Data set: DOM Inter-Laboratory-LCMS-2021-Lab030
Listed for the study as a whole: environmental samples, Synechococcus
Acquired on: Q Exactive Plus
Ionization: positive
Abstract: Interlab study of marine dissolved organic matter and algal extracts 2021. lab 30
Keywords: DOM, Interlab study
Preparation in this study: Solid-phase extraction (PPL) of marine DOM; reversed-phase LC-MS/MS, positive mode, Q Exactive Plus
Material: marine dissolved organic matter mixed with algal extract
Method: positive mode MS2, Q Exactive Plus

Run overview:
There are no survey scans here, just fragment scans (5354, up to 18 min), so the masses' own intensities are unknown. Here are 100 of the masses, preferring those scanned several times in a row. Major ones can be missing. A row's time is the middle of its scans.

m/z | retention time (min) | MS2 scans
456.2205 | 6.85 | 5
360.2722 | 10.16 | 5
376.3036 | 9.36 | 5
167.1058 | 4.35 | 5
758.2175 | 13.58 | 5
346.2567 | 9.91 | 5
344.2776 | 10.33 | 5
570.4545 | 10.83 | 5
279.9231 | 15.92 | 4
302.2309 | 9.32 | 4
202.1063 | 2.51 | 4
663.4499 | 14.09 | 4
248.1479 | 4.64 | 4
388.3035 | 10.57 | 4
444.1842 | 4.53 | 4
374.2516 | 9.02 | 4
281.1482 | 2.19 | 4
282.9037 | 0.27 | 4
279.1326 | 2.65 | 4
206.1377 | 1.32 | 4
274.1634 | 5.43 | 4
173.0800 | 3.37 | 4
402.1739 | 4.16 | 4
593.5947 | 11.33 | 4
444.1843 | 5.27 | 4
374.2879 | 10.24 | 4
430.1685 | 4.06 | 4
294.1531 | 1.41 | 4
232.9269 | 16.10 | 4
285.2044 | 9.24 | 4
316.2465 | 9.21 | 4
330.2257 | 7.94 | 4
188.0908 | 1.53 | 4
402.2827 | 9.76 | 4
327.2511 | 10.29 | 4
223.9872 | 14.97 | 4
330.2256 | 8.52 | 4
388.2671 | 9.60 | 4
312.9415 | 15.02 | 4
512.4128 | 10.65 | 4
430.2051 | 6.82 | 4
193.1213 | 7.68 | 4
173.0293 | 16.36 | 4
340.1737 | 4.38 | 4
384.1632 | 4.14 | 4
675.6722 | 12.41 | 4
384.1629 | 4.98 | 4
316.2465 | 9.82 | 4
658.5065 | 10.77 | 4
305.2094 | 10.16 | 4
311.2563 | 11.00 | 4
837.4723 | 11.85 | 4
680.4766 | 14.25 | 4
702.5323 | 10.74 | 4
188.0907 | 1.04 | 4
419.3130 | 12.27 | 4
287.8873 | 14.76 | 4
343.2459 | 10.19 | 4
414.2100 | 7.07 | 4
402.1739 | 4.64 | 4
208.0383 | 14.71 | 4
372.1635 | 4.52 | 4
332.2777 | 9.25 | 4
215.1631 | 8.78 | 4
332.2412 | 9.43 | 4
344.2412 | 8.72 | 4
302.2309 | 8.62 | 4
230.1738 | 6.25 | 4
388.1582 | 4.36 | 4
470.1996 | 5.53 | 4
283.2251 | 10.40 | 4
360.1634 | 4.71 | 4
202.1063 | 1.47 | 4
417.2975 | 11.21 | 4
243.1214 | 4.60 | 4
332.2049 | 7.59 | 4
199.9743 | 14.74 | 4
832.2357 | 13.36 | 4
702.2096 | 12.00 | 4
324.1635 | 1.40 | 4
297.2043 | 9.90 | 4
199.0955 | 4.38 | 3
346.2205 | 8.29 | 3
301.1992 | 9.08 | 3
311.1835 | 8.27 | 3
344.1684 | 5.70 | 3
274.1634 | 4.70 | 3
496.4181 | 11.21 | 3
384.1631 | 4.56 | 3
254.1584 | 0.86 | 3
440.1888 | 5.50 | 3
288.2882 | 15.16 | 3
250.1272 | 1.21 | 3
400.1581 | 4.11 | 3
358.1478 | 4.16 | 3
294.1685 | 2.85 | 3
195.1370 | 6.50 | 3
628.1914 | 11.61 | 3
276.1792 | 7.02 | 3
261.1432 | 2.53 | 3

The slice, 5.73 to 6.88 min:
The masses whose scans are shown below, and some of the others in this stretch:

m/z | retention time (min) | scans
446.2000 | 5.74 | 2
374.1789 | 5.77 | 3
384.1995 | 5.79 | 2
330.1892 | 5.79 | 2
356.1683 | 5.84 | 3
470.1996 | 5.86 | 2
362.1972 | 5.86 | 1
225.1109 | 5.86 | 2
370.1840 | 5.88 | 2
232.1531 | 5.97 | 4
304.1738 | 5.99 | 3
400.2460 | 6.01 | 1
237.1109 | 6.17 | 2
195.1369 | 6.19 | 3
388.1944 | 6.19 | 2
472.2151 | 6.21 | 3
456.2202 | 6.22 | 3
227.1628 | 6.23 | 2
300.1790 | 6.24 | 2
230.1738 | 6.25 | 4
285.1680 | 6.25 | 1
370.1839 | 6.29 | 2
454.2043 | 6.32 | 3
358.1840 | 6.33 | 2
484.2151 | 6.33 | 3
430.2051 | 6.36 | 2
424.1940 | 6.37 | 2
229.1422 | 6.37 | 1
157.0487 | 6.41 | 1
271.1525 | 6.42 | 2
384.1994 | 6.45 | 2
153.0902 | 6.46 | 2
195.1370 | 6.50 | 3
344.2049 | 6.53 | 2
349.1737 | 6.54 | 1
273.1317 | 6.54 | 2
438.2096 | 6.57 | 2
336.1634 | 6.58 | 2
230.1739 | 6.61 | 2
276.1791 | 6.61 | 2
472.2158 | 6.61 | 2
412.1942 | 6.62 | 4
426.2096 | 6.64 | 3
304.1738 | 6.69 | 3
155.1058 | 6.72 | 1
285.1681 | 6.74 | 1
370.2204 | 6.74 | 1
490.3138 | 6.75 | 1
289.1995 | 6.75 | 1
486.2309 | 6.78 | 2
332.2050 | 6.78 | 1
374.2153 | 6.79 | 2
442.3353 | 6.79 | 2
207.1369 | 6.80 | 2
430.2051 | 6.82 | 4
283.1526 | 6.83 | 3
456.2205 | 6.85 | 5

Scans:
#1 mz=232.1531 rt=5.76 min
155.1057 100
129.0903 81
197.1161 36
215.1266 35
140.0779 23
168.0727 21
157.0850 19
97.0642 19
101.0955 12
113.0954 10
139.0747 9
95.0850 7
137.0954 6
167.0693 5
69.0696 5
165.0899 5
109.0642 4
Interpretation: Likely formula C11H18O4 ([M+NH4]+, ion C11H22NO4+).
Fragment ions: 69.0696 = C5H9+; 95.0850 = C7H11+; 97.0642 = C6H9O+; 101.0955 = C6H13O+; 113.0954 = C7H13O+; 129.0903 = C7H13O2+; 137.0954 = C9H13O+; 139.0747 = C8H11O2+; 155.1057 = C9H15O2+; 157.0850 = C8H13O3+; 165.0899 = C10H13O2+; 197.1161 = C11H17O3+; 215.1266 = C11H19O4+

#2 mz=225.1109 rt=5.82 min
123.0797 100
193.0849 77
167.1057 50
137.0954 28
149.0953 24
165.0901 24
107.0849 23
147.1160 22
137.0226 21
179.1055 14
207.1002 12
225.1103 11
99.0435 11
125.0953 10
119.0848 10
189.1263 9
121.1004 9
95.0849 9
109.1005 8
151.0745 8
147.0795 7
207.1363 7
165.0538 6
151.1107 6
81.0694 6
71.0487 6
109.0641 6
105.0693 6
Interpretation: Composition C12H17O4+; not identified further.
Fragment ions: 71.0487 = C4H7O+; 81.0694 = C6H9+; 95.0849 = C7H11+; 99.0435 = C5H7O2+; 105.0693 = C8H9+; 107.0849 = C8H11+; 109.0641 = C7H9O+; 109.1005 = C8H13+; 119.0848 = C9H11+; 121.1004 = C9H13+; 123.0797 = C8H11O+; 125.0953 = C8H13O+; 137.0226 = C7H5O3+; 137.0954 = C9H13O+; 147.0795 = C10H11O+; 147.1160 = C11H15+; 149.0953 = C10H13O+; 151.0745 = C9H11O2+; 151.1107 = C10H15O+; 165.0538 = C9H9O3+; 165.0901 = C10H13O2+; 167.1057 = C10H15O2+; 179.1055 = C11H15O2+; 193.0849 = C11H13O3+; 207.1002 = C12H15O3+; 225.1103 = C12H17O4+ (precursor)

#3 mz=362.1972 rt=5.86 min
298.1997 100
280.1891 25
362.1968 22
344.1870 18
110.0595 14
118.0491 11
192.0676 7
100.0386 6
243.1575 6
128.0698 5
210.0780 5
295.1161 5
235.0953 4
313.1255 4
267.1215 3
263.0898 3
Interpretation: Neutral losses: H2O to 344.1870. Candidate ion formulas, none certain: C17H32NO5S+, score 0.86. Top candidate: [M+H]+ of C17H31NO5S. Assuming C17H32NO5S+: assigned product ions: 344.1870 C17H30NO4S+, 298.1997 C16H28NO4+, 280.1891 C16H26NO3+, 243.1575 C13H23O4+, 210.0780 C7H16NO4S+, 192.0676 C7H14NO3S+, 128.0698 C6H10NO2+, 118.0491 C4H8NO3+, 110.0595 C6H8NO+, 100.0386 C4H6NO2+.

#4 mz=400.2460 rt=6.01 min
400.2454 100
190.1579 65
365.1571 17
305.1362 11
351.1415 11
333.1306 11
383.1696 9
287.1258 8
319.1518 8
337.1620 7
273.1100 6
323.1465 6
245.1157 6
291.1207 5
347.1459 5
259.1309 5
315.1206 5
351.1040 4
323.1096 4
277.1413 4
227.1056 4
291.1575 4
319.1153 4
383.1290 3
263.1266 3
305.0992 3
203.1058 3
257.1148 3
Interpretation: Candidate ion formulas, none certain: C24H34NO4+, score 0.23.

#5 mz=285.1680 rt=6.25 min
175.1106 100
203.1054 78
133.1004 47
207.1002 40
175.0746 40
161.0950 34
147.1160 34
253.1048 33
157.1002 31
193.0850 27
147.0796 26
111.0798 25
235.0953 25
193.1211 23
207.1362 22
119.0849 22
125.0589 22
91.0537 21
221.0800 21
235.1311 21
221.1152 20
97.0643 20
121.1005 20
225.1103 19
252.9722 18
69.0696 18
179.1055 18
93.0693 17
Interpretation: Likely formula C15H24O5 ([M+H]+, ion C15H25O5+).
Fragment ions: 69.0696 = C5H9+; 91.0537 = C7H7+; 93.0693 = C7H9+; 97.0643 = C6H9O+; 111.0798 = C7H11O+; 119.0849 = C9H11+; 121.1005 = C9H13+; 125.0589 = C7H9O2+; 133.1004 = C10H13+; 147.0796 = C10H11O+; 147.1160 = C11H15+; 157.1002 = C12H13+; 175.1106 = C12H15O+; 179.1055 = C11H15O2+; 193.1211 = C12H17O2+; 203.1054 = C13H15O2+; 207.1002 = C12H15O3+; 207.1362 = C13H19O2+; 221.1152 = C13H17O3+; 225.1103 = C12H17O4+; 235.1311 = C14H19O3+

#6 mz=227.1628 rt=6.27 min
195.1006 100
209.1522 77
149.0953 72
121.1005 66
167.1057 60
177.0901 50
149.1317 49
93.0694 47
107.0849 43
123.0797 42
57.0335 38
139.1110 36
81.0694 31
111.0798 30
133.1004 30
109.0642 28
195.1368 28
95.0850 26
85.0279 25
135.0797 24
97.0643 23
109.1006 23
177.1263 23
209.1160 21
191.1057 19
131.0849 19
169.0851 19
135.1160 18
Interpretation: Likely formula C13H22O3 ([M+H]+, ion C13H23O3+).
Fragment ions: 57.0335 = C3H5O+; 81.0694 = C6H9+; 85.0279 = C4H5O2+; 93.0694 = C7H9+; 95.0850 = C7H11+; 97.0643 = C6H9O+; 107.0849 = C8H11+; 109.0642 = C7H9O+; 109.1006 = C8H13+; 111.0798 = C7H11O+; 121.1005 = C9H13+; 123.0797 = C8H11O+; 131.0849 = C10H11+; 133.1004 = C10H13+; 135.1160 = C10H15+; 139.1110 = C9H15O+; 149.0953 = C10H13O+; 149.1317 = C11H17+; 167.1057 = C10H15O2+; 169.0851 = C9H13O3+; 177.1263 = C12H17O+; 195.1368 = C12H19O2+; 209.1522 = C13H21O2+

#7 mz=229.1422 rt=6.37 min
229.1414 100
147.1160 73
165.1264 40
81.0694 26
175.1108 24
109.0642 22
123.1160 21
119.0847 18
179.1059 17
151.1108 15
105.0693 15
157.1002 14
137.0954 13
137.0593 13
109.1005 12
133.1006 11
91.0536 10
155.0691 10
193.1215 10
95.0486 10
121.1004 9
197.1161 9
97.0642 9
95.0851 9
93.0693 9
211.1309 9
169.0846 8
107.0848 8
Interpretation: Probably FA 12:2;O2, C12H20O4, as [M+H]+.
Fragment ions: 81.0694 = C6H9+; 91.0536 = C7H7+; 93.0693 = C7H9+; 95.0486 = C6H7O+; 95.0851 = C7H11+; 97.0642 = C6H9O+; 105.0693 = C8H9+; 107.0848 = C8H11+; 109.0642 = C7H9O+; 109.1005 = C8H13+; 119.0847 = C9H11+; 121.1004 = C9H13+; 123.1160 = C9H15+; 133.1006 = C10H13+; 137.0954 = C9H13O+; 147.1160 = C11H15+; 151.1108 = C10H15O+; 155.0691 = C8H11O3+; 157.1002 = C12H13+; 165.1264 = C11H17O+; 169.0846 = C9H13O3+; 175.1108 = C12H15O+; 179.1059 = C11H15O2+; 193.1215 = C12H17O2+; 197.1161 = C11H17O3+; 211.1309 = C12H19O3+; 229.1414 = C12H21O4+ (precursor)

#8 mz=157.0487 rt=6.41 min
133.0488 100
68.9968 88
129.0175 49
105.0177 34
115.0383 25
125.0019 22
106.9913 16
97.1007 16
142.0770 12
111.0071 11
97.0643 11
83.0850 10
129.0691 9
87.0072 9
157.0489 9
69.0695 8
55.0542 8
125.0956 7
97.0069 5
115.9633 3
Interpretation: Composition C7H9O4+; not identified further.
Fragment ions: 55.0542 = C4H7+; 68.9968 = C3HO2+; 69.0695 = C5H9+; 87.0072 = C3H3O3+; 105.0177 = C3H5O4+; 111.0071 = C5H3O3+; 115.0383 = C5H7O3+; 129.0175 = C5H5O4+; 157.0489 = C7H9O4+ (precursor)

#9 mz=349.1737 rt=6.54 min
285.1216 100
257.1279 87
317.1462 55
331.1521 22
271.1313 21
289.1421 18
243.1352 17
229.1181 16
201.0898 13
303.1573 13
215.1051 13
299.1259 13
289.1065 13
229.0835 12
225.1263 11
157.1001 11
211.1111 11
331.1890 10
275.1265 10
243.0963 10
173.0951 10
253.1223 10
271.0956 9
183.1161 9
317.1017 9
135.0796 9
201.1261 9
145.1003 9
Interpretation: Best ion formula, uncertain: C18H25N2O5+.
Fragment ions: 135.0796 = C9H11O+; 145.1003 = C11H13+; 157.1001 = C12H13+; 173.0951 = C12H13O+; 183.1161 = C14H15+; 201.0898 = C13H13O2+; 201.1261 = C14H17O+; 211.1111 = C15H15O+; 215.1051 = C14H15O2+; 225.1263 = C16H17O+; 243.0963 = C10H15N2O5+; 257.1279 = C15H17N2O2+; 271.0956 = C16H15O4+; 271.1313 = C17H19O3+; 275.1265 = C16H19O4+; 285.1216 = C16H17N2O3+; 289.1421 = C17H21O4+

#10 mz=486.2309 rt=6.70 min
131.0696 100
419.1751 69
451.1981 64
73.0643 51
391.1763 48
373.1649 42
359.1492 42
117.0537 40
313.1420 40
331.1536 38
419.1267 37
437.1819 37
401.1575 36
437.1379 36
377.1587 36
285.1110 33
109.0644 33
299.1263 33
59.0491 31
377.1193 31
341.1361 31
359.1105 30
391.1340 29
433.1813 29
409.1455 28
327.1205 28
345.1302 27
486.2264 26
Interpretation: Composition C23H36NO10+; not identified further.

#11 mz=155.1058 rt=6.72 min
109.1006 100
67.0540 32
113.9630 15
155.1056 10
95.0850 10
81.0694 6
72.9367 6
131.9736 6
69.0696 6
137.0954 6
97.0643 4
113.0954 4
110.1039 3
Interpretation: Composition C9H15O2+; not identified further.
Fragment ions: 67.0540 = C5H7+; 69.0696 = C5H9+; 81.0694 = C6H9+; 95.0850 = C7H11+; 109.1006 = C8H13+; 137.0954 = C9H13O+; 155.1056 = C9H15O2+ (precursor)

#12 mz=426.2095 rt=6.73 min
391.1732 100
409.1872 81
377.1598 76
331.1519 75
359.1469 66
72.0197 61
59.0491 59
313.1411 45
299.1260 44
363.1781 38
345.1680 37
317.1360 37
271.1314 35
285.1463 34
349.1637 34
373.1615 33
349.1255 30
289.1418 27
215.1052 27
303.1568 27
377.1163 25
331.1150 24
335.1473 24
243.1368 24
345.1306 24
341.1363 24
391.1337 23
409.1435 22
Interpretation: Likely formula C21H28O8 ([M+NH4]+, ion C21H32NO8+).
Fragment ions: 59.0491 = C3H7O+; 215.1052 = C14H15O2+; 243.1368 = C16H19O2+; 285.1463 = C18H21O3+; 289.1418 = C17H21O4+; 299.1260 = C18H19O4+; 303.1568 = C18H23O4+; 313.1411 = C19H21O4+; 317.1360 = C18H21O5+; 331.1150 = C18H19O6+; 331.1519 = C19H23O5+; 335.1473 = C18H23O6+; 341.1363 = C20H21O5+; 345.1306 = C19H21O6+; 345.1680 = C20H25O5+; 349.1255 = C18H21O7+; 359.1469 = C20H23O6+; 363.1781 = C20H27O6+; 373.1615 = C21H25O6+; 391.1732 = C21H27O7+

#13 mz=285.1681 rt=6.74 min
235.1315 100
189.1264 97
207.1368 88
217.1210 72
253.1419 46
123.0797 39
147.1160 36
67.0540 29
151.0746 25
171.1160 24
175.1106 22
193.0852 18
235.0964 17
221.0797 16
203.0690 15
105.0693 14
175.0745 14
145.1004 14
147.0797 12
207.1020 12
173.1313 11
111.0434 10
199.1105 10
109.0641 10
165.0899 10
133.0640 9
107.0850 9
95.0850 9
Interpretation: Composition C15H25O5+; not identified further.
Fragment ions: 67.0540 = C5H7+; 95.0850 = C7H11+; 105.0693 = C8H9+; 107.0850 = C8H11+; 109.0641 = C7H9O+; 111.0434 = C6H7O2+; 123.0797 = C8H11O+; 133.0640 = C9H9O+; 145.1004 = C11H13+; 147.0797 = C10H11O+; 147.1160 = C11H15+; 151.0746 = C9H11O2+; 165.0899 = C10H13O2+; 171.1160 = C13H15+; 173.1313 = C13H17+; 175.1106 = C12H15O+; 189.1264 = C13H17O+; 199.1105 = C14H15O+; 207.1368 = C13H19O2+; 217.1210 = C14H17O2+; 235.1315 = C14H19O3+; 253.1419 = C14H21O4+

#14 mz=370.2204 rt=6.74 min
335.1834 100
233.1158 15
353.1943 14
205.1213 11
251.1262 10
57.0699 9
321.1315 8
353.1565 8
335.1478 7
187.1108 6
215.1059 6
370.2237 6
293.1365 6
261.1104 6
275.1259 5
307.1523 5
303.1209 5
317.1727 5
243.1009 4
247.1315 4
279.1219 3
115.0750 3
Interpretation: Likely formula C19H28O6 ([M+NH4]+, ion C19H32NO6+).
Fragment ions: 57.0699 = C4H9+; 187.1108 = C13H15O+; 205.1213 = C13H17O2+; 251.1262 = C14H19O4+; 275.1259 = C16H19O4+; 293.1365 = C16H21O5+; 307.1523 = C17H23O5+; 317.1727 = C19H25O4+; 335.1834 = C19H27O5+; 353.1943 = C19H29O6+; 370.2237 = C19H32NO6+ (precursor)

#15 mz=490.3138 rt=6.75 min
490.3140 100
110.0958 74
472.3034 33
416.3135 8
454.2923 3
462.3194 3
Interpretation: Composition C28H44NO6+; not identified further.
Fragment ions: 110.0958 = C7H12N+; 416.3135 = C26H42NO3+; 472.3034 = C28H42NO5+; 490.3140 = C28H44NO6+ (precursor)

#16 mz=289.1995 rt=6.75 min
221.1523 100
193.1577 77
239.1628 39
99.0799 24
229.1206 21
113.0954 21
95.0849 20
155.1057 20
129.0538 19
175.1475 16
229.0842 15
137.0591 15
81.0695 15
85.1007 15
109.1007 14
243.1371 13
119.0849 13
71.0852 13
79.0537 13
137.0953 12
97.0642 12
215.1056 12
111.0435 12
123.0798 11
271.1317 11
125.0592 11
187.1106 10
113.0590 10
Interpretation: Likely formula C15H28O5 ([M+H]+, ion C15H29O5+).
Fragment ions: 71.0852 = C5H11+; 79.0537 = C6H7+; 81.0695 = C6H9+; 85.1007 = C6H13+; 95.0849 = C7H11+; 97.0642 = C6H9O+; 99.0799 = C6H11O+; 109.1007 = C8H13+; 111.0435 = C6H7O2+; 113.0590 = C6H9O2+; 113.0954 = C7H13O+; 119.0849 = C9H11+; 123.0798 = C8H11O+; 125.0592 = C7H9O2+; 129.0538 = C6H9O3+; 137.0591 = C8H9O2+; 137.0953 = C9H13O+; 155.1057 = C9H15O2+; 175.1475 = C13H19+; 187.1106 = C13H15O+; 193.1577 = C13H21O+; 221.1523 = C14H21O2+; 239.1628 = C14H23O3+

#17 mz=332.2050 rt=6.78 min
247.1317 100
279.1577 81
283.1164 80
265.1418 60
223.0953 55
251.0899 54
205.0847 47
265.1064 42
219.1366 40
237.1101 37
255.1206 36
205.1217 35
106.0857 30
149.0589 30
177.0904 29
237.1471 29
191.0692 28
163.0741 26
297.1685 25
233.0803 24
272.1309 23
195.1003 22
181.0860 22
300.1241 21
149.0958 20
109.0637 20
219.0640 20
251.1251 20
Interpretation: Composition C16H30NO6+; not identified further.
Fragment ions: 109.0637 = C7H9O+; 149.0589 = C9H9O2+; 149.0958 = C10H13O+; 163.0741 = C10H11O2+; 177.0904 = C11H13O2+; 205.1217 = C13H17O2+; 219.1366 = C14H19O2+; 237.1101 = C13H17O4+; 237.1471 = C14H21O3+; 247.1317 = C15H19O3+; 255.1206 = C13H19O5+; 265.1418 = C15H21O4+; 279.1577 = C16H23O4+; 297.1685 = C16H25O5+

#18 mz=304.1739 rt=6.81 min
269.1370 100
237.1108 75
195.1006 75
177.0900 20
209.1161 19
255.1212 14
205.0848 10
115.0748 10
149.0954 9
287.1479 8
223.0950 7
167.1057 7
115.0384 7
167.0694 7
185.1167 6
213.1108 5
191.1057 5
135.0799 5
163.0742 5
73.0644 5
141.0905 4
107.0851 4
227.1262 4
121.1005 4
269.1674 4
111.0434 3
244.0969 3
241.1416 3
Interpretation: Likely formula C14H22O6 ([M+NH4]+, ion C14H26NO6+).
Fragment ions: 73.0644 = C4H9O+; 115.0384 = C5H7O3+; 115.0748 = C6H11O2+; 135.0799 = C9H11O+; 141.0905 = C8H13O2+; 149.0954 = C10H13O+; 163.0742 = C10H11O2+; 167.0694 = C9H11O3+; 167.1057 = C10H15O2+; 177.0900 = C11H13O2+; 185.1167 = C10H17O3+; 191.1057 = C12H15O2+; 195.1006 = C11H15O3+; 205.0848 = C12H13O3+; 209.1161 = C12H17O3+; 213.1108 = C11H17O4+; 223.0950 = C12H15O4+; 237.1108 = C13H17O4+; 255.1212 = C13H19O5+; 269.1370 = C14H21O5+; 287.1479 = C14H23O6+

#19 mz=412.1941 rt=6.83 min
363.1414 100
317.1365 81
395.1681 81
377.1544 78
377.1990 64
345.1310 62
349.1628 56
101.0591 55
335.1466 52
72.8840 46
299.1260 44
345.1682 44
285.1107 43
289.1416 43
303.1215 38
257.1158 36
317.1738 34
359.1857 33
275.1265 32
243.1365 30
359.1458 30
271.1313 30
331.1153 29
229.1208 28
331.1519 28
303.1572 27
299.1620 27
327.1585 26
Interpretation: Likely formula C20H26O8 ([M+NH4]+, ion C20H30NO8+).
Fragment ions: 101.0591 = C5H9O2+; 229.1208 = C15H17O2+; 243.1365 = C16H19O2+; 271.1313 = C17H19O3+; 275.1265 = C16H19O4+; 285.1107 = C17H17O4+; 289.1416 = C17H21O4+; 299.1260 = C18H19O4+; 299.1620 = C19H23O3+; 303.1215 = C17H19O5+; 303.1572 = C18H23O4+; 317.1365 = C18H21O5+; 317.1738 = C19H25O4+; 331.1153 = C18H19O6+; 331.1519 = C19H23O5+; 335.1466 = C18H23O6+; 345.1310 = C19H21O6+; 349.1628 = C19H25O6+; 363.1414 = C19H23O7+; 395.1681 = C20H27O8+

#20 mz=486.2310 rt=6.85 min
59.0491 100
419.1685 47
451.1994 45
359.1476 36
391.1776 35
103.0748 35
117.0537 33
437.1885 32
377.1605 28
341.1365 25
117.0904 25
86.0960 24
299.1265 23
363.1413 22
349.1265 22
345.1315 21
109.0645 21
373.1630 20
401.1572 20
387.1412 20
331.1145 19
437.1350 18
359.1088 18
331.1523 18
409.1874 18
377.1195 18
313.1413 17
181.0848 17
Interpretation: Composition C23H36NO10+; not identified further.
Fragment ions: 59.0491 = C3H7O+; 103.0748 = C5H11O2+; 109.0645 = C7H9O+; 117.0537 = C5H9O3+; 117.0904 = C6H13O2+; 181.0848 = C10H13O3+; 341.1365 = C20H21O5+; 359.1476 = C20H23O6+; 373.1630 = C21H25O6+; 387.1412 = C21H23O7+; 401.1572 = C22H25O7+; 419.1685 = C22H27O8+

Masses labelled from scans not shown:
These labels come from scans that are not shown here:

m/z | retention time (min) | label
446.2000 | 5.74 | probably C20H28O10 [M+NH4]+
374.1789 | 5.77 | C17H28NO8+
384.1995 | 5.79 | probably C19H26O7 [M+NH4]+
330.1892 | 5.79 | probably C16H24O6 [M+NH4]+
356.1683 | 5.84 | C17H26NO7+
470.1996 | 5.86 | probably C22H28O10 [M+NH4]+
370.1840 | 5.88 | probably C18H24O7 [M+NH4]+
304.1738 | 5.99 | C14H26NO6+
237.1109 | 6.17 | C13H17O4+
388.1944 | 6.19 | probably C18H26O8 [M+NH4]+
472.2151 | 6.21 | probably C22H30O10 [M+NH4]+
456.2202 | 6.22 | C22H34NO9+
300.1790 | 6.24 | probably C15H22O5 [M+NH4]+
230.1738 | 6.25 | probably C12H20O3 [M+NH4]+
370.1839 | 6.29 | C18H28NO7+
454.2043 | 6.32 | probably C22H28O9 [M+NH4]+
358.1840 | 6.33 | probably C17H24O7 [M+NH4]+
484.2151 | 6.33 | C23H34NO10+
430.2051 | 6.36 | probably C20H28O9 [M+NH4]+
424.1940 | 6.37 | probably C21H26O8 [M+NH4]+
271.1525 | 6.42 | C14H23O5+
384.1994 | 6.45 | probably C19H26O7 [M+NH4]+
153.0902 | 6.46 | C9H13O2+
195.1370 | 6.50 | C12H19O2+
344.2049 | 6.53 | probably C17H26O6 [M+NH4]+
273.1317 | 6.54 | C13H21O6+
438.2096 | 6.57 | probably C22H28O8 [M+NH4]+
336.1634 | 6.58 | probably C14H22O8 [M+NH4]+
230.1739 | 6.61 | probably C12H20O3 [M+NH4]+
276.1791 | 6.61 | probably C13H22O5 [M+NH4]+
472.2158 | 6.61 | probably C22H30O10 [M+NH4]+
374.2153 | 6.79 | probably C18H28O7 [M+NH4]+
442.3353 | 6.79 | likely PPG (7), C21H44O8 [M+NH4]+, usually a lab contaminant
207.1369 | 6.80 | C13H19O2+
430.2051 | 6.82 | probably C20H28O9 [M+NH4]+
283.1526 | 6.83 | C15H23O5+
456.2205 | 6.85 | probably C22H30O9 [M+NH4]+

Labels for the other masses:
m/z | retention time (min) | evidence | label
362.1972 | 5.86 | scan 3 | no label
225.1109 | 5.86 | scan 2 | C12H17O4+
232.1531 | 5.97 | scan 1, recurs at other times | probably C11H18O4 [M+NH4]+ (perhaps background, or a peak's tail)
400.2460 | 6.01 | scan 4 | no label
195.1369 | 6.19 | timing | probably [M+H-H2O]+ of the molecule that gives 230.1738 (C12H20O3)
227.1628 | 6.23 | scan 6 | probably C13H22O3 [M+H]+
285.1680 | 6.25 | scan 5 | probably C15H24O5 [M+H]+
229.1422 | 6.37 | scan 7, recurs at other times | likely FA 12:2;O2, C12H20O4 [M+H]+ (perhaps background, or a peak's tail)
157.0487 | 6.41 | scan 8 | C7H9O4+
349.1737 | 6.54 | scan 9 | tentatively C18H25N2O5+
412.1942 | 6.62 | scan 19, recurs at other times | probably C20H26O8 [M+NH4]+ (perhaps background, or a peak's tail)
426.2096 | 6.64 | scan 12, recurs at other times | probably C21H28O8 [M+NH4]+ (perhaps background, or a peak's tail)
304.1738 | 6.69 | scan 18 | probably C14H22O6 [M+NH4]+
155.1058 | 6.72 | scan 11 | C9H15O2+
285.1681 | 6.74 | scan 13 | C15H25O5+
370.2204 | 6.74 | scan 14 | probably C19H28O6 [M+NH4]+
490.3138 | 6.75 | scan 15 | C28H44NO6+
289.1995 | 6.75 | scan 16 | probably C15H28O5 [M+H]+
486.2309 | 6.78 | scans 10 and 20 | probably C23H36NO10+
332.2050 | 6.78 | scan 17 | C16H30NO6+

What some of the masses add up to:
- At 6.25 min, 2 masses probably come from one molecule, C12H20O3: 230.1738 [M+NH4]+ and 195.1369 [M+H-H2O]+.